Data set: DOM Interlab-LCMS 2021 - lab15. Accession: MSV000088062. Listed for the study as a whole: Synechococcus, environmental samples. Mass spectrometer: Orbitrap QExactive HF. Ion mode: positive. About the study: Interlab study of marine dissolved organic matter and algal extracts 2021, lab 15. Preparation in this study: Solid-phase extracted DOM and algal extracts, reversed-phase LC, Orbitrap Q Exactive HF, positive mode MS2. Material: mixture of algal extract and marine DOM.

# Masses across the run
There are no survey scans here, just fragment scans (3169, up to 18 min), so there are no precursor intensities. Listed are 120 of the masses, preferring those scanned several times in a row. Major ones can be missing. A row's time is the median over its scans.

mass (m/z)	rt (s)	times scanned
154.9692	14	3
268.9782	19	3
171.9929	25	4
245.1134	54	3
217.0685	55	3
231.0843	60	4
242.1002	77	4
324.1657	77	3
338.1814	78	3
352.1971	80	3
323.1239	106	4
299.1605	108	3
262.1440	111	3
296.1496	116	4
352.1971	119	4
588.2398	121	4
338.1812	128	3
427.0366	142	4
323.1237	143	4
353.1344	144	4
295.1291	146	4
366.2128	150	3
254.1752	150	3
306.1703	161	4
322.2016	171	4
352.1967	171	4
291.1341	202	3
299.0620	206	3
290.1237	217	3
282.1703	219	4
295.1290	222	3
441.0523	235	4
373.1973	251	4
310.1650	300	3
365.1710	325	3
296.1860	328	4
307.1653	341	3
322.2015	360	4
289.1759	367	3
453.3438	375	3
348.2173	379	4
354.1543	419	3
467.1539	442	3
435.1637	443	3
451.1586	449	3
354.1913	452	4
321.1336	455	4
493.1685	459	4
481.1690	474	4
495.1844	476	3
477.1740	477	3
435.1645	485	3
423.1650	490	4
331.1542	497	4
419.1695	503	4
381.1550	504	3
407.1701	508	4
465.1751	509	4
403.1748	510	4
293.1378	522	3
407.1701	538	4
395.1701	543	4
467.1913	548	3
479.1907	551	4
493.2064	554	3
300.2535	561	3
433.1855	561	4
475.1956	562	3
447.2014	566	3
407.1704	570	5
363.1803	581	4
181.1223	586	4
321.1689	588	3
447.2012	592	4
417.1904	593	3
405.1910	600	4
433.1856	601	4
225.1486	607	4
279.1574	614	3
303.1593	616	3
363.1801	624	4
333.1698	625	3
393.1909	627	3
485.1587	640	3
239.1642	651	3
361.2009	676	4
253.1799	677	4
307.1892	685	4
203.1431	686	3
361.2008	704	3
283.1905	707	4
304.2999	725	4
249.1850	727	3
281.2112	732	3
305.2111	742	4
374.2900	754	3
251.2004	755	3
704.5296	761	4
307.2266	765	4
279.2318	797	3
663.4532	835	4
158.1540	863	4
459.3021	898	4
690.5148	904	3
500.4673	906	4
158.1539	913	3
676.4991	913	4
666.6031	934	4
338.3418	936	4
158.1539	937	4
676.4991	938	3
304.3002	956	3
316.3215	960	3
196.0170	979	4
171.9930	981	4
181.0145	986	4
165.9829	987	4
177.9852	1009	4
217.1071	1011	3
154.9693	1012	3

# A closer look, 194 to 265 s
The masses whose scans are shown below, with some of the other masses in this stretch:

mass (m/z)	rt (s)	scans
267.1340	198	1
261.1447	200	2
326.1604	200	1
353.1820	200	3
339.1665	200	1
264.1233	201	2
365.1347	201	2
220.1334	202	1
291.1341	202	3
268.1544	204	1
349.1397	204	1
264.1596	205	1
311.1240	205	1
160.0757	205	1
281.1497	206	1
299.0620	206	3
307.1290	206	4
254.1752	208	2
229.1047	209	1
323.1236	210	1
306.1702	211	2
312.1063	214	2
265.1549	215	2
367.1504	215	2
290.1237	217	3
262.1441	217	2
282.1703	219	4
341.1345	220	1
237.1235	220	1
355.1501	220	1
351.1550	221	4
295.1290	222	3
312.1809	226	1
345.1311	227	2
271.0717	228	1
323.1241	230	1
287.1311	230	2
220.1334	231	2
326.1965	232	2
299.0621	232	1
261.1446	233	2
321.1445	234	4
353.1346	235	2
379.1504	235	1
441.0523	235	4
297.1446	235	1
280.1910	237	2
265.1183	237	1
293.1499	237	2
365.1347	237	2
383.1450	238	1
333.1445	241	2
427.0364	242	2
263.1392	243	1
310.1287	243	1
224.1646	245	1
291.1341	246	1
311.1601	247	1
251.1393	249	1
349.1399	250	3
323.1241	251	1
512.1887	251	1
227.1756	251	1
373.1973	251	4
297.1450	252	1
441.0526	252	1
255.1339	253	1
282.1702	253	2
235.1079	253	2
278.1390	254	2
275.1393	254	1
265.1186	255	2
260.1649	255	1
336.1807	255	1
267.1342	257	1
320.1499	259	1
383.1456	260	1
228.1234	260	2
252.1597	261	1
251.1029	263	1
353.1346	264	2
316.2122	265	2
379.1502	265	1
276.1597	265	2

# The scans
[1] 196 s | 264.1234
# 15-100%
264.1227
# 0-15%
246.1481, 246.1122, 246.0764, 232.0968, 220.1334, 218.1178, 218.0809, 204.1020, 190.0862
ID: Composition C14H18NO4+; not identified further.
Peak formulas, by exact mass:
- 190.0862 C11H12NO2+ (C3H6O2 lost)
- 204.1020 C12H14NO2+ (C2H4O2 lost)
- 218.0809 C12H12NO3+ (C2H6O lost)
- 218.1178 C13H16NO2+ (CH2O2 lost)
- 220.1334 C13H18NO2+ (CO2 lost)
- 232.0968 C13H14NO3+ (CH4O lost)
- 246.1122 C14H16NO3+ (H2O lost)
- 264.1227 C14H18NO4+ (precursor)

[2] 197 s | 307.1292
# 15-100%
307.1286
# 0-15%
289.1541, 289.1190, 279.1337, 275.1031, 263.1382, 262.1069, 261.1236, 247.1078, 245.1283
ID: Composition C15H19N2O5+; not identified further.
Peak formulas, by exact mass:
- 245.1283 C14H17N2O2+ (CH2O3 lost)
- 247.1078 C13H15N2O3+ (C2H4O2 lost)
- 261.1236 C14H17N2O3+ (CH2O2 lost)
- 275.1031 C14H15N2O4+ (CH4O lost)
- 279.1337 C14H19N2O4+ (CO lost)
- 289.1190 C15H17N2O4+ (H2O lost)
- 307.1286 C15H19N2O5+ (precursor)

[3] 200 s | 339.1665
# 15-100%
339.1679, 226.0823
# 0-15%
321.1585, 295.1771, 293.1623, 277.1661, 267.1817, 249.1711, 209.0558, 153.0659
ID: Tentative composition C15H23N4O5+.
Peak formulas, by exact mass:
- 153.0659 C7H9N2O2+
- 209.0558 C9H9N2O4+
- 226.0823 C9H12N3O4+
- 249.1711 C13H21N4O+ (C2H2O4 lost)
- 267.1817 C13H23N4O2+ (C2O3 lost)
- 277.1661 C14H21N4O2+ (CH2O3 lost)
- 293.1623 C14H21N4O3+ (CH2O2 lost)
- 295.1771 C14H23N4O3+ (CO2 lost)
- 339.1679 C15H23N4O5+ (precursor)

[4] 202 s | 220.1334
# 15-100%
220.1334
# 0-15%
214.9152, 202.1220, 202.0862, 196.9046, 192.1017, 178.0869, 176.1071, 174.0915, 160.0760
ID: Composition C13H18NO2+; not identified further.
Peak formulas, by exact mass:
- 160.0760 C10H10NO+ (C3H8O lost)
- 174.0915 C11H12NO+ (C2H6O lost)
- 176.1071 C11H14NO+ (C2H4O lost)
- 178.0869 C10H12NO2+ (C3H6 lost)
- 192.1017 C11H14NO2+ (C2H4 lost)
- 220.1334 C13H18NO2+ (precursor)

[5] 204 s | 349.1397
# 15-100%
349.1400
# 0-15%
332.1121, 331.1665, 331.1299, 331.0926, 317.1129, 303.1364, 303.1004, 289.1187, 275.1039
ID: Composition C17H21N2O6+; not identified further. A better scan would help confirm this.
Peak formulas, by exact mass:
- 275.1039 C14H15N2O4+ (C3H6O2 lost)
- 289.1187 C15H17N2O4+ (C2H4O2 lost)
- 331.1299 C17H19N2O5+ (H2O lost)
- 349.1400 C17H21N2O6+ (precursor)

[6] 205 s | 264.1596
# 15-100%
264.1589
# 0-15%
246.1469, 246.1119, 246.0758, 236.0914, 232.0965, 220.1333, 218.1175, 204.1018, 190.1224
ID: Tentative composition C15H22NO3+.
Peak formulas, by exact mass:
- 190.1224 C12H16NO+ (C3H6O2 lost)
- 204.1018 C12H14NO2+ (C3H8O lost)
- 218.1175 C13H16NO2+ (C2H6O lost)
- 220.1333 C13H18NO2+ (C2H4O lost)
- 264.1589 C15H22NO3+ (precursor)

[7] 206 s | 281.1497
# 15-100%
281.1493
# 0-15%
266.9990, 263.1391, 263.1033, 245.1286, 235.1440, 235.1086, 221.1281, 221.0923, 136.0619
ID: Composition C14H21N2O4+; not identified further.
Structure candidates for C14H20N2O4 [M+H]+, most likely first:
- NCCCC(NC(Cc1ccccc1)C(=O)O)C(=O)O, p=15%
- 2,5-bis(propylamino)terephthalic acid, CCCNc1cc(C(=O)O)c(NCCC)cc1C(=O)O, p=9%
- not listed, p=76%
Peak formulas, by exact mass:
- 221.0923 C11H13N2O3+ (C3H8O lost)
- 221.1281 C12H17N2O2+ (C2H4O2 lost)
- 235.1086 C12H15N2O3+ (C2H6O lost)
- 235.1440 C13H19N2O2+ (CH2O2 lost)
- 245.1286 C14H17N2O2+ (2 H2O lost)
- 263.1391 C14H19N2O3+ (H2O lost)
- 281.1493 C14H21N2O4+ (precursor)

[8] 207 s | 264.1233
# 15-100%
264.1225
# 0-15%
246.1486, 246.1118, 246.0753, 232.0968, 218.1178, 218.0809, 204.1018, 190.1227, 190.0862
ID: Composition C14H18NO4+; not identified further.
Peak formulas, by exact mass:
- 190.0862 C11H12NO2+ (C3H6O2 lost)
- 190.1227 C12H16NO+ (C2H2O3 lost)
- 204.1018 C12H14NO2+ (C2H4O2 lost)
- 218.0809 C12H12NO3+ (C2H6O lost)
- 218.1178 C13H16NO2+ (CH2O2 lost)
- 232.0968 C13H14NO3+ (CH4O lost)
- 264.1225 C14H18NO4+ (precursor)

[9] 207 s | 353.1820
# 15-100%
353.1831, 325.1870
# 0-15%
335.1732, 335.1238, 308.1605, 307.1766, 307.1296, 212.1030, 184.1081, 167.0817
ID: Composition C16H25N4O5+; not identified further.
Peak formulas, by exact mass:
- 167.0817 C8H11N2O2+
- 184.1081 C8H14N3O2+
- 212.1030 C9H14N3O3+
- 307.1296 C15H19N2O5+ (CH6N2 lost)
- 307.1766 C15H23N4O3+ (CH2O2 lost)
- 308.1605 C15H22N3O4+ (CH3NO lost)
- 325.1870 C15H25N4O4+ (CO lost)
- 335.1732 C16H23N4O4+ (H2O lost)
- 353.1831 C16H25N4O5+ (precursor)

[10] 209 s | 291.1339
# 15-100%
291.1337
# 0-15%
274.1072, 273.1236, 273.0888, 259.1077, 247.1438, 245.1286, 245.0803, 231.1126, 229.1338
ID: Composition C15H19N2O4+; not identified further.
Peak formulas, by exact mass:
- 229.1338 C14H17N2O+ (CH2O3 lost)
- 231.1126 C13H15N2O2+ (C2H4O2 lost)
- 245.1286 C14H17N2O2+ (CH2O2 lost)
- 247.1438 C14H19N2O2+ (CO2 lost)
- 259.1077 C14H15N2O3+ (CH4O lost)
- 273.1236 C15H17N2O3+ (H2O lost)
- 274.1072 C15H16NO4+ (NH3 lost)
- 291.1337 C15H19N2O4+ (precursor)

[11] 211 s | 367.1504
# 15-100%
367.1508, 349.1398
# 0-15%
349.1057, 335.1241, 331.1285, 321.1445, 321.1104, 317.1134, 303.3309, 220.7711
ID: Tentative composition C17H23N2O7+.
Peak formulas, by exact mass:
- 317.1134 C16H17N2O5+
- 321.1445 C16H21N2O5+ (CH2O2 lost)
- 335.1241 C16H19N2O6+ (CH4O lost)
- 349.1398 C17H21N2O6+ (H2O lost)
- 367.1508 C17H23N2O7+ (precursor)

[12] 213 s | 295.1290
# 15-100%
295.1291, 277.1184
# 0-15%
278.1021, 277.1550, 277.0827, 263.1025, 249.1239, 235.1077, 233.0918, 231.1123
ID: Composition C14H19N2O5+; not identified further.
Peak formulas, by exact mass:
- 233.0918 C12H13N2O3+ (C2H6O2 lost)
- 235.1077 C12H15N2O3+ (C2H4O2 lost)
- 249.1239 C13H17N2O3+ (CH2O2 lost)
- 263.1025 C13H15N2O4+ (CH4O lost)
- 277.1184 C14H17N2O4+ (H2O lost)
- 278.1021 C14H16NO5+ (NH3 lost)
- 295.1291 C14H19N2O5+ (precursor)

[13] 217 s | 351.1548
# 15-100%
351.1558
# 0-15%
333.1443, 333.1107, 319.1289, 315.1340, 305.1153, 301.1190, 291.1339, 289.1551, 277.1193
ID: Composition C17H23N2O6+; not identified further.
Peak formulas, by exact mass:
- 277.1193 C14H17N2O4+ (C3H6O2 lost)
- 289.1551 C16H21N2O3+ (CH2O3 lost)
- 291.1339 C15H19N2O4+ (C2H4O2 lost)
- 301.1190 C16H17N2O4+
- 315.1340 C17H19N2O4+ (2 H2O lost)
- 319.1289 C16H19N2O5+ (CH4O lost)
- 333.1443 C17H21N2O5+ (H2O lost)
- 351.1558 C17H23N2O6+ (precursor)

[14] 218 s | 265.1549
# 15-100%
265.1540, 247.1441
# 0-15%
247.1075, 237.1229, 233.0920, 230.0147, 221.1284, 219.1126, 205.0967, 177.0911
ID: Composition C14H21N2O3+; not identified further.
Peak formulas, by exact mass:
- 177.0911 C11H13O2+ (C3H8N2O lost)
- 205.0967 C11H13N2O2+ (C3H8O lost)
- 219.1126 C12H15N2O2+ (C2H6O lost)
- 221.1284 C12H17N2O2+ (C2H4O lost)
- 247.1441 C14H19N2O2+ (H2O lost)
- 265.1540 C14H21N2O3+ (precursor)

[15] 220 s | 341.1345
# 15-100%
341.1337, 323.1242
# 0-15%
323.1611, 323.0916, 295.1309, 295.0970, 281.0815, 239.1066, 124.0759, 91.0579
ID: Tentative composition C15H21N2O7+. Another ion of the same compound would help confirm this.

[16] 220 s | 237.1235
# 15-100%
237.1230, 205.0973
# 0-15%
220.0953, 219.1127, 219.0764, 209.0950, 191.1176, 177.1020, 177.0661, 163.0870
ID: Composition C12H17N2O3+; not identified further.
Peak formulas, by exact mass:
- 163.0870 C9H11N2O+ (C3H6O2 lost)
- 177.0661 C9H9N2O2+ (C3H8O lost)
- 177.1020 C10H13N2O+ (C2H4O2 lost)
- 191.1176 C11H15N2O+ (CH2O2 lost)
- 205.0973 C11H13N2O2+ (CH4O lost)
- 219.1127 C12H15N2O2+ (H2O lost)
- 237.1230 C12H17N2O3+ (precursor)

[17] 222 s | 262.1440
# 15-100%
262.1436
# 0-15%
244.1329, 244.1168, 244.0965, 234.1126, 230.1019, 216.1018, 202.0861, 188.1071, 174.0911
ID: Composition C15H20NO3+; not identified further.
Peak formulas, by exact mass:
- 174.0911 C11H12NO+ (C4H8O2 lost)
- 188.1071 C12H14NO+ (C3H6O2 lost)
- 202.0861 C12H12NO2+ (C3H8O lost)
- 216.1018 C13H14NO2+ (C2H6O lost)
- 234.1126 C13H16NO3+ (C2H4 lost)
- 244.1329 C15H18NO2+ (H2O lost)
- 262.1436 C15H20NO3+ (precursor)

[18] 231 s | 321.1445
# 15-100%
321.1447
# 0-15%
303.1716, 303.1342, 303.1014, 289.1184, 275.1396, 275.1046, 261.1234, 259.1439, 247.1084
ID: Composition C16H21N2O5+; not identified further.
Peak formulas, by exact mass:
- 247.1084 C13H15N2O3+ (C3H6O2 lost)
- 259.1439 C15H19N2O2+ (CH2O3 lost)
- 261.1234 C14H17N2O3+ (C2H4O2 lost)
- 275.1396 C15H19N2O3+ (CH2O2 lost)
- 289.1184 C15H17N2O4+ (CH4O lost)
- 303.1342 C16H19N2O4+ (H2O lost)
- 321.1447 C16H21N2O5+ (precursor)

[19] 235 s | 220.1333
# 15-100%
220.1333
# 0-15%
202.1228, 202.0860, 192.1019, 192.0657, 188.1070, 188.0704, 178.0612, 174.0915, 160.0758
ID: Composition C13H18NO2+; not identified further.
Peak formulas, by exact mass:
- 160.0758 C10H10NO+ (C3H8O lost)
- 174.0915 C11H12NO+ (C2H6O lost)
- 188.1070 C12H14NO+ (CH4O lost)
- 192.1019 C11H14NO2+ (C2H4 lost)
- 202.1228 C13H16NO+ (H2O lost)
- 220.1333 C13H18NO2+ (precursor)

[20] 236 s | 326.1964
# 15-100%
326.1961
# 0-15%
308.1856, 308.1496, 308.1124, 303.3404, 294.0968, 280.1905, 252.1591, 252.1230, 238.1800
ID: Precursor loses H2O to 308.1856, CH2O2 to 280.1905.

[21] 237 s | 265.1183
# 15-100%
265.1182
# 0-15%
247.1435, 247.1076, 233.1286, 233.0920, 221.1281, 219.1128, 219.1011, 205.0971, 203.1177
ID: Composition C13H17N2O4+; not identified further. A better scan would help confirm this.
Peak formulas, by exact mass:
- 203.1177 C12H15N2O+ (CH2O3 lost)
- 205.0971 C11H13N2O2+ (C2H4O2 lost)
- 219.1128 C12H15N2O2+ (CH2O2 lost)
- 221.1281 C12H17N2O2+ (CO2 lost)
- 233.0920 C12H13N2O3+ (CH4O lost)
- 247.1076 C13H15N2O3+ (H2O lost)
- 265.1182 C13H17N2O4+ (precursor)

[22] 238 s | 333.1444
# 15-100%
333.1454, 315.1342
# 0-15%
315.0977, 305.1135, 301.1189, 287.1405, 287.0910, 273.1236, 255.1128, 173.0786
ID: Composition C17H21N2O5+; not identified further.
Peak formulas, by exact mass:
- 255.1128 C15H15N2O2+ (C2H6O3 lost)
- 273.1236 C15H17N2O3+ (C2H4O2 lost)
- 287.1405 C16H19N2O3+ (CH2O2 lost)
- 301.1189 C16H17N2O4+ (CH4O lost)
- 305.1135 C15H17N2O5+ (C2H4 lost)
- 315.1342 C17H19N2O4+ (H2O lost)
- 333.1454 C17H21N2O5+ (precursor)

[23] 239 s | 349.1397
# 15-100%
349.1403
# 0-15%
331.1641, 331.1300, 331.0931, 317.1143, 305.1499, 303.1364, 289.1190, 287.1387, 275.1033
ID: Tentative composition C17H21N2O6+. A better scan would help confirm this.
Peak formulas, by exact mass:
- 275.1033 C14H15N2O4+ (C3H6O2 lost)
- 289.1190 C15H17N2O4+ (C2H4O2 lost)
- 305.1499 C16H21N2O4+ (CO2 lost)
- 317.1143 C16H17N2O5+ (CH4O lost)
- 331.1300 C17H19N2O5+ (H2O lost)
- 349.1403 C17H21N2O6+ (precursor)

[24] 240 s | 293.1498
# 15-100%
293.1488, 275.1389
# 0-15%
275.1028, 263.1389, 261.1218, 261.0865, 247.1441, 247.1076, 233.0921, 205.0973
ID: Composition C15H21N2O4+; not identified further.
Peak formulas, by exact mass:
- 205.0973 C11H13N2O2+ (C4H8O2 lost)
- 233.0921 C12H13N2O3+ (C3H8O lost)
- 247.1076 C13H15N2O3+ (C2H6O lost)
- 247.1441 C14H19N2O2+ (CH2O2 lost)
- 263.1389 C14H19N2O3+ (CH2O lost)
- 275.1389 C15H19N2O3+ (H2O lost)
- 293.1488 C15H21N2O4+ (precursor)

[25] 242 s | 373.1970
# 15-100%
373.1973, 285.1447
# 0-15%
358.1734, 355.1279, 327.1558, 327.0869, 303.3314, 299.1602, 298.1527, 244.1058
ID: C17H29N2O7+; most likely C17H28N2O7 as [M+H]+. No structure assigned. Class: Carboxylic acids and derivatives.
Peak formulas, by exact mass:
- 285.1447 C13H21N2O5+ (C4H8O2 lost)
- 299.1602 C14H23N2O5+ (C3H6O2 lost)
- 327.1558 C15H23N2O6+ (C2H6O lost)
- 358.1734 C16H26N2O7+•
- 373.1973 C17H29N2O7+ (precursor)

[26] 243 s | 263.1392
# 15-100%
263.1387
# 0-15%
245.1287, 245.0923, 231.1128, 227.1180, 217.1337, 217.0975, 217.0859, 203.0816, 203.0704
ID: Composition C14H19N2O3+; not identified further.
Peak formulas, by exact mass:
- 203.0704 C12H11O3+ (C2H8N2 lost)
- 203.0816 C11H11N2O2+ (C3H8O lost)
- 217.0859 C13H13O3+ (CH6N2 lost)
- 217.0975 C12H13N2O2+ (C2H6O lost)
- 217.1337 C13H17N2O+ (CH2O2 lost)
- 227.1180 C14H15N2O+ (2 H2O lost)
- 231.1128 C13H15N2O2+ (CH4O lost)
- 245.1287 C14H17N2O2+ (H2O lost)
- 263.1387 C14H19N2O3+ (precursor)

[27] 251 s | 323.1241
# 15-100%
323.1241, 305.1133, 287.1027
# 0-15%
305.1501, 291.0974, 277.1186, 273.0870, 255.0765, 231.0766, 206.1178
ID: C15H19N2O6+; most likely C15H18N2O6 as [M+H]+. No structure assigned.
Peak formulas, by exact mass:
- 206.1178 C12H16NO2+
- 231.0766 C12H11N2O3+ (C3H8O3 lost)
- 255.0765 C14H11N2O3+
- 273.0870 C14H13N2O4+
- 277.1186 C14H17N2O4+ (CH2O2 lost)
- 287.1027 C15H15N2O4+ (2 H2O lost)
- 291.0974 C14H15N2O5+ (CH4O lost)
- 305.1133 C15H17N2O5+ (H2O lost)
- 323.1241 C15H19N2O6+ (precursor)

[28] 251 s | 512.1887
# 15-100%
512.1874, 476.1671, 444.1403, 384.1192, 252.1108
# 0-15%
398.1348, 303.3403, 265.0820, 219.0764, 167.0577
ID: Probably not a sample metabolite as such: calcium adduct ion, CaC18H36N2O12+.

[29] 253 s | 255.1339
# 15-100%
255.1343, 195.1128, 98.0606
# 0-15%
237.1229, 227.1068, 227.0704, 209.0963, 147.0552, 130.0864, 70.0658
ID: C12H19N2O4+; most likely C12H18N2O4 as [M+H]+. No structure assigned. Class: Carboxylic acids and derivatives.
Structure candidates for C12H18N2O4 [M+H]+, most likely first:
- COC(=O)C1CCCN1C(=O)C1CCCC(=O)N1, p=10%
- not listed, p=90%
Peak formulas, by exact mass:
- 70.0658 C4H8N+
- 98.0606 C5H8NO+
- 130.0864 C6H12NO2+
- 195.1128 C10H15N2O2+ (C2H4O2 lost)
- 255.1343 C12H19N2O4+ (precursor)

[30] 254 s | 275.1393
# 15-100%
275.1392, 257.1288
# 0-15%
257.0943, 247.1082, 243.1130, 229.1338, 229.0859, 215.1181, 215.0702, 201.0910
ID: Composition C15H19N2O3+; not identified further.
Peak formulas, by exact mass:
- 201.0910 C13H13O2+ (C2H6N2O lost)
- 215.0702 C13H11O3+ (C2H8N2 lost)
- 215.1181 C13H15N2O+ (C2H4O2 lost)
- 229.0859 C14H13O3+ (CH6N2 lost)
- 229.1338 C14H17N2O+ (CH2O2 lost)
- 243.1130 C14H15N2O2+ (CH4O lost)
- 247.1082 C13H15N2O3+ (C2H4 lost)
- 257.1288 C15H17N2O2+ (H2O lost)
- 275.1392 C15H19N2O3+ (precursor)

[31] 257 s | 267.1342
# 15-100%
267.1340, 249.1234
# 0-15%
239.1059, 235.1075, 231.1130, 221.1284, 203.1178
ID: C13H19N2O4+; most likely C13H18N2O4 as [M+H]+. No structure assigned.
Peak formulas, by exact mass:
- 203.1178 C12H15N2O+ (CH2O2 + H2O lost)
- 221.1284 C12H17N2O2+ (CH2O2 lost)
- 231.1130 C13H15N2O2+ (2 H2O lost)
- 235.1075 C12H15N2O3+ (CH4O lost)
- 249.1234 C13H17N2O3+ (H2O lost)
- 267.1340 C13H19N2O4+ (precursor)

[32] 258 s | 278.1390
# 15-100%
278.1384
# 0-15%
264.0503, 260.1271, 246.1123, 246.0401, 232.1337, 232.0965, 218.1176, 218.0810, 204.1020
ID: Composition C15H20NO4+; not identified further.
Peak formulas, by exact mass:
- 204.1020 C12H14NO2+ (C3H6O2 lost)
- 218.0810 C12H12NO3+ (C3H8O lost)
- 218.1176 C13H16NO2+ (C2H4O2 lost)
- 232.0965 C13H14NO3+ (C2H6O lost)
- 232.1337 C14H18NO2+ (CH2O2 lost)
- 246.1123 C14H16NO3+ (CH4O lost)
- 278.1384 C15H20NO4+ (precursor)

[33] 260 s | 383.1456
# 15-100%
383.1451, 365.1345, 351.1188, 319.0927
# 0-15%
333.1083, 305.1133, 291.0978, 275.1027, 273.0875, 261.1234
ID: C17H23N2O8+; most likely C17H22N2O8 as [M+H]+. No structure assigned.
Peak formulas, by exact mass:
- 261.1234 C14H17N2O3+
- 273.0875 C14H13N2O4+
- 275.1027 C14H15N2O4+
- 291.0978 C14H15N2O5+ (C3H8O3 lost)
- 305.1133 C15H17N2O5+ (C2H6O3 lost)
- 319.0927 C15H15N2O6+
- 333.1083 C16H17N2O6+
- 351.1188 C16H19N2O7+ (CH4O lost)
- 365.1345 C17H21N2O7+ (H2O lost)
- 383.1451 C17H23N2O8+ (precursor)

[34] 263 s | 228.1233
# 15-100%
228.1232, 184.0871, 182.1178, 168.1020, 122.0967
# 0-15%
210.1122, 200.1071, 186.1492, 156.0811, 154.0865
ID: C11H18NO4+; most likely C11H17NO4 as [M+H]+. No structure assigned. Class: Carboxylic acids and derivatives.
Peak formulas, by exact mass:
- 122.0967 C8H12N+
- 154.0865 C8H12NO2+ (C3H6O2 lost)
- 156.0811 C11H10N+
- 168.1020 C9H14NO2+ (C2H4O2 lost)
- 182.1178 C10H16NO2+ (CH2O2 lost)
- 210.1122 C11H16NO3+ (H2O lost)
- 228.1232 C11H18NO4+ (precursor)

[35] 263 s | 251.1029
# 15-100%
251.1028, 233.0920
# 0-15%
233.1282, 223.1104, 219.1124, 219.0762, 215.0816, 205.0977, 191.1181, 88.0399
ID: Composition C12H15N2O4+; not identified further.
Peak formulas, by exact mass:
- 88.0399 C3H6NO2+
- 205.0977 C11H13N2O2+ (CH2O2 lost)
- 215.0816 C12H11N2O2+ (2 H2O lost)
- 219.0762 C11H11N2O3+ (CH4O lost)
- 233.0920 C12H13N2O3+ (H2O lost)
- 251.1028 C12H15N2O4+ (precursor)

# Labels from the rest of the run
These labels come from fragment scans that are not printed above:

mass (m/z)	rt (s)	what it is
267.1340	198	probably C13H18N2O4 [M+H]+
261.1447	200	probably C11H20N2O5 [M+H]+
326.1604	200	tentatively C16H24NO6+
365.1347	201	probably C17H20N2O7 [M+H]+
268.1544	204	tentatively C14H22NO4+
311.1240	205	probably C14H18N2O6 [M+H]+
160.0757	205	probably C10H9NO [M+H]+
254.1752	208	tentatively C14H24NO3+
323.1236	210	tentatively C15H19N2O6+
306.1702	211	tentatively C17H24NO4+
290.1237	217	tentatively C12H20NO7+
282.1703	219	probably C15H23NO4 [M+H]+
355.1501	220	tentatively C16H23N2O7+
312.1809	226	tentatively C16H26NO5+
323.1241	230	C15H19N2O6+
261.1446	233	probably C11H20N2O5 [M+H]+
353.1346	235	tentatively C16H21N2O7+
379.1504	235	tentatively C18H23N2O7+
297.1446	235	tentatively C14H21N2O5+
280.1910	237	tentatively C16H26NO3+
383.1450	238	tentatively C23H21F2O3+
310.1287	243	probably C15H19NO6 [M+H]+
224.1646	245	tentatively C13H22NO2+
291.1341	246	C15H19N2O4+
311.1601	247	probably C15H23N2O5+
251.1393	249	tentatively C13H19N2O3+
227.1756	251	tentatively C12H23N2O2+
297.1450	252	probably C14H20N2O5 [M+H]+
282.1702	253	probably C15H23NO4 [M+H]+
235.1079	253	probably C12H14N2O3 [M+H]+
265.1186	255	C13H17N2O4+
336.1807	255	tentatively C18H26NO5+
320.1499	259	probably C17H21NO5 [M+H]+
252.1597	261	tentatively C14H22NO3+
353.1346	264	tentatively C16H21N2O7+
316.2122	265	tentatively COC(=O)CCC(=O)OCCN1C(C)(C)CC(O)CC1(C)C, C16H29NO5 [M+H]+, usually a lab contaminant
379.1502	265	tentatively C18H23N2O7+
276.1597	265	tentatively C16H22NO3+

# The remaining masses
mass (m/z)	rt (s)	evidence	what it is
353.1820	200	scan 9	C16H25N4O5+
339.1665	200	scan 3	tentatively C15H23N4O5+
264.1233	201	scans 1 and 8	C14H18NO4+
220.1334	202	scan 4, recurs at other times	C13H18NO2+ (perhaps background, or a peak's tail)
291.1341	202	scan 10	C15H19N2O4+
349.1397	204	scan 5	probably C17H21N2O6+
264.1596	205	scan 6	tentatively C15H22NO3+
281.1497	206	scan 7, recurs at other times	C14H21N2O4+ (perhaps background, or a peak's tail)
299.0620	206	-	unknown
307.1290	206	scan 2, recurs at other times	C15H19N2O5+ (perhaps background, or a peak's tail)
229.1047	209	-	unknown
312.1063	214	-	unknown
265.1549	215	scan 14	C14H21N2O3+
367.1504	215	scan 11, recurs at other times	tentatively C17H23N2O7+ (perhaps background, or a peak's tail)
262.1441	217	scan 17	C15H20NO3+
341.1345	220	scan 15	tentatively C15H21N2O7+
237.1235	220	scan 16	C12H17N2O3+
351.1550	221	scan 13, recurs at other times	C17H23N2O6+ (perhaps background, or a peak's tail)
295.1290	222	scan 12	C14H19N2O5+
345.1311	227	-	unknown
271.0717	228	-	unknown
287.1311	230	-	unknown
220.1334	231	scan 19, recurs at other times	C13H18NO2+ (perhaps background, or a peak's tail)
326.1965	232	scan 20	unknown
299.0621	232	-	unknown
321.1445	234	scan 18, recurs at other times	C16H21N2O5+ (perhaps background, or a peak's tail)
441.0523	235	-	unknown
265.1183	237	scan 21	probably C13H17N2O4+
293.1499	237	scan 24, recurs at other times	C15H21N2O4+ (perhaps background, or a peak's tail)
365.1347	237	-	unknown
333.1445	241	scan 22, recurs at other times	C17H21N2O5+ (perhaps background, or a peak's tail)
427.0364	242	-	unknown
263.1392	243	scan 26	C14H19N2O3+
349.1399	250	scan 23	tentatively C17H21N2O6+
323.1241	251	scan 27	probably C15H18N2O6 [M+H]+
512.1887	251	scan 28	probably a calcium adduct ion
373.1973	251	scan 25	probably C17H28N2O7 [M+H]+
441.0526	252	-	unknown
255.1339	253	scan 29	probably C12H18N2O4 [M+H]+
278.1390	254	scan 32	C15H20NO4+
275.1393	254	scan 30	C15H19N2O3+
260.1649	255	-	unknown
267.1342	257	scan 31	probably C13H18N2O4 [M+H]+
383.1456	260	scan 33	probably C17H22N2O8 [M+H]+
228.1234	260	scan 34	probably C11H17NO4 [M+H]+
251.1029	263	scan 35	C12H15N2O4+